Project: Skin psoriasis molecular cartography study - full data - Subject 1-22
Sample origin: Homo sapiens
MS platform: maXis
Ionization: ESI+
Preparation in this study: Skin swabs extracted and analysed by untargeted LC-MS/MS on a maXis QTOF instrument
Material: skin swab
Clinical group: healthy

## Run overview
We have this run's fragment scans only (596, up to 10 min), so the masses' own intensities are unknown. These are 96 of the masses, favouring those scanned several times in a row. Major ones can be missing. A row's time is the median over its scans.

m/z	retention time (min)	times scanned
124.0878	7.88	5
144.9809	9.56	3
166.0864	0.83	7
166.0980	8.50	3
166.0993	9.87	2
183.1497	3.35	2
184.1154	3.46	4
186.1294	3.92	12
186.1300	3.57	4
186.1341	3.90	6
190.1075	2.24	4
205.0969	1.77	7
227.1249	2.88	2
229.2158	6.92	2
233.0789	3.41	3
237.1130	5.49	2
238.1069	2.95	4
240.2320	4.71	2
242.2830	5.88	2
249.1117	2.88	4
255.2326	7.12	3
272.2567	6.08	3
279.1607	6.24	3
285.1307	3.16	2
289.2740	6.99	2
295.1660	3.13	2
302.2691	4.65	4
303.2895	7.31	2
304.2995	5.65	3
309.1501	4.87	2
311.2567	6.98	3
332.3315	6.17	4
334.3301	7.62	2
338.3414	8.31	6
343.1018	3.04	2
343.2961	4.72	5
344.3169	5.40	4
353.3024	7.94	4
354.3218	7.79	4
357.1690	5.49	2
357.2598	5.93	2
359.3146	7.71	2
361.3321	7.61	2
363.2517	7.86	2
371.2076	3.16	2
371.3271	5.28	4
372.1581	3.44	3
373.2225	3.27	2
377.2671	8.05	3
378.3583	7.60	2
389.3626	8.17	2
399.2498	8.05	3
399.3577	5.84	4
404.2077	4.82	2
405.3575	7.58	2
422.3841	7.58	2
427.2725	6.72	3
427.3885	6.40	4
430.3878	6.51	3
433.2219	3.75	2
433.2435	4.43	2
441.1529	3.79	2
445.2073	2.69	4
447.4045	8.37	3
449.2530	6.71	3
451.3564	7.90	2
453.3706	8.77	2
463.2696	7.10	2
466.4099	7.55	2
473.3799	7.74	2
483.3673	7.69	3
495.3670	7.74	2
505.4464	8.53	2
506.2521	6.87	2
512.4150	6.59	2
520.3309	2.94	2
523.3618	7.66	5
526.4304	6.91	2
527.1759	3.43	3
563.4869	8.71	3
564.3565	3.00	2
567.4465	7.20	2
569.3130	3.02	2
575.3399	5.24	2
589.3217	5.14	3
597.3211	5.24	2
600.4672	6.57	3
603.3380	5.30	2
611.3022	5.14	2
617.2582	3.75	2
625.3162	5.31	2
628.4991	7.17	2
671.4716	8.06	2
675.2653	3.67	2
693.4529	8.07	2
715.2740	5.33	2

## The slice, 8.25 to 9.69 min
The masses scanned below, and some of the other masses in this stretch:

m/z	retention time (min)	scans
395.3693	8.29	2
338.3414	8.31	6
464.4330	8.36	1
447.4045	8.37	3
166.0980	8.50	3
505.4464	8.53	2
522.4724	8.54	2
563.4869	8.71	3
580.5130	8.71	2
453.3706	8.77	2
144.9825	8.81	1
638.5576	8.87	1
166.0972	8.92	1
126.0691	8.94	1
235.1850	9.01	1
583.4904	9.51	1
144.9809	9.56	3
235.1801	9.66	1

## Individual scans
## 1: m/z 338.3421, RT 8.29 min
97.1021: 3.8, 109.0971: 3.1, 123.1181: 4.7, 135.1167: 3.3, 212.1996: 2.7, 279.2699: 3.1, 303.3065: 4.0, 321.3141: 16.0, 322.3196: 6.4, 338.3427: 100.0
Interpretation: C22H44NO+; most likely C22H43NO as [M+H]+. No structure assigned.
Annotated peaks:
  97.1021 = C7H13+
  135.1167 = C10H15+
  212.1996 = C13H26NO+ (loss of C9H18)
  279.2699 = C19H35O+ (loss of C3H9N)
  303.3065 = C22H39+ (loss of H2O + NH3)
  321.3141 = C22H41O+ (loss of NH3)
  338.3427 = precursor

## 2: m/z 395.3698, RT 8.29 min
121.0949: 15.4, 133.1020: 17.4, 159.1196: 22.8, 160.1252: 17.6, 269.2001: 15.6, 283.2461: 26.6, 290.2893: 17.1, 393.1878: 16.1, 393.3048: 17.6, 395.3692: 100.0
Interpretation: Tentative composition C29H47+. This scan alone may not settle the call. Some main peaks are unassigned, so the spectrum may be mixed.

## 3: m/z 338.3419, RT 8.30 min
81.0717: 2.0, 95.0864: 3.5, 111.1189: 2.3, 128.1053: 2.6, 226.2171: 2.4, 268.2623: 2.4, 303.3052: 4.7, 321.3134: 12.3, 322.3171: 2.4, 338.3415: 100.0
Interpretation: Tentatively the lipid FA 22:1 amide (C22H43NO, [M+H]+).
Annotated peaks:
  95.0864 = C7H11+
  226.2171 = C14H28NO+ (loss of C8H16)
  268.2623 = C17H34NO+ (loss of C5H10)
  303.3052 = C22H39+ (loss of H2O + NH3)
  321.3134 = C22H41O+ (loss of NH3)
  338.3415 = precursor

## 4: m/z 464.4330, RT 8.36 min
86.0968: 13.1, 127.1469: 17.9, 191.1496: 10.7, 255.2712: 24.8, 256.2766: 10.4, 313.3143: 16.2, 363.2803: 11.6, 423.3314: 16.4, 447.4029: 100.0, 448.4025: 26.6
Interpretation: Composition C26H58NO5+; not identified further.
Annotated peaks:
  127.1469 = C9H19+
  447.4029 = C26H55O5+ (loss of NH3)
  448.4025 = C25H54NO5+ (loss of CH4)

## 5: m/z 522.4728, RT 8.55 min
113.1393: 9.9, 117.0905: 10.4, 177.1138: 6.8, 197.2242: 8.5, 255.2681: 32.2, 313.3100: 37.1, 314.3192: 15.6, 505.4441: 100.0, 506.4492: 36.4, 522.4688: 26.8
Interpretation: Tentative composition C29H64NO6+. This ion alone may not settle the call.
Annotated peaks:
  117.0905 = C6H13O2+
  255.2681 = C17H35O+
  505.4441 = C29H61O6+ (loss of NH3)
  522.4688 = precursor

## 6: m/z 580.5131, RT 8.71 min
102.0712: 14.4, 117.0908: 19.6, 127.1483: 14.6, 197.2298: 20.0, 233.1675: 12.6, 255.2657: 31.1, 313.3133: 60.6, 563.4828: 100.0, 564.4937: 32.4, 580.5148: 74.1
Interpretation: Composition C32H70NO7+; not identified further. This scan alone may not settle the call.

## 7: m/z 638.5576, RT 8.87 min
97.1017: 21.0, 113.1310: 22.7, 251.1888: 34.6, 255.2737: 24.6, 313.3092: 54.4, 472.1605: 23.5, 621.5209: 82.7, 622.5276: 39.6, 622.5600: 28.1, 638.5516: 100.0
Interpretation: Tentative composition C35H76NO8+. This ion alone may not settle the call.

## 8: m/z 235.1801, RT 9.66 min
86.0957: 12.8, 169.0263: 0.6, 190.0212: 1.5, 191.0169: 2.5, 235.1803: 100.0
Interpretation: C14H23N2O+; most likely C14H22N2O as [M+H]+. No structure assigned.
Annotated peaks:
  86.0957 = C5H12N+ (loss of C9H11NO)
  235.1803 = precursor

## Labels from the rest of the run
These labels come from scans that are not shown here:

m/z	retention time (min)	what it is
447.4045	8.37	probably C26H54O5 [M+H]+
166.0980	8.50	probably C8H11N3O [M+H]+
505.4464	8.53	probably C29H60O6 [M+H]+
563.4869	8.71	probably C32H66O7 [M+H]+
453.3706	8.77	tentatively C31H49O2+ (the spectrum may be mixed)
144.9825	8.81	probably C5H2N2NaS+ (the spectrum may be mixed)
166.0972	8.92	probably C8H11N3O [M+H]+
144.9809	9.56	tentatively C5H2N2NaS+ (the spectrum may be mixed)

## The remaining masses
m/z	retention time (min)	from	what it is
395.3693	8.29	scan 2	tentatively C29H47+ (the spectrum may be mixed)
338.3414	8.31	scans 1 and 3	tentatively FA 22:1 amide, C22H43NO [M+H]+, usually a lab contaminant
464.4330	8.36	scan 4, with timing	probably [M+NH4]+ of the molecule that gives 447.4045 (C26H54O5)
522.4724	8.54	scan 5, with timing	probably [M+NH4]+ of the molecule that gives 505.4464 (C29H60O6)
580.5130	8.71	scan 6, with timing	probably [M+NH4]+ of the molecule that gives 563.4869 (C32H66O7)
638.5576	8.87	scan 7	tentatively C35H76NO8+
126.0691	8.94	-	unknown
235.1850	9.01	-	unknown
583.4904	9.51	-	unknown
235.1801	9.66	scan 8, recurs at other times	probably C14H22N2O [M+H]+ (perhaps background, or a peak's tail)

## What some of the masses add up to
- At 8.37 min, 2 masses probably come from one molecule, C26H54O5: 447.4045 [M+H]+ and 464.4330 [M+NH4]+.
- At 8.53 min, 2 masses probably come from one molecule, C29H60O6: 505.4464 [M+H]+ and 522.4724 [M+NH4]+.
- At 8.71 min, 2 masses probably come from one molecule, C32H66O7: 563.4869 [M+H]+ and 580.5130 [M+NH4]+.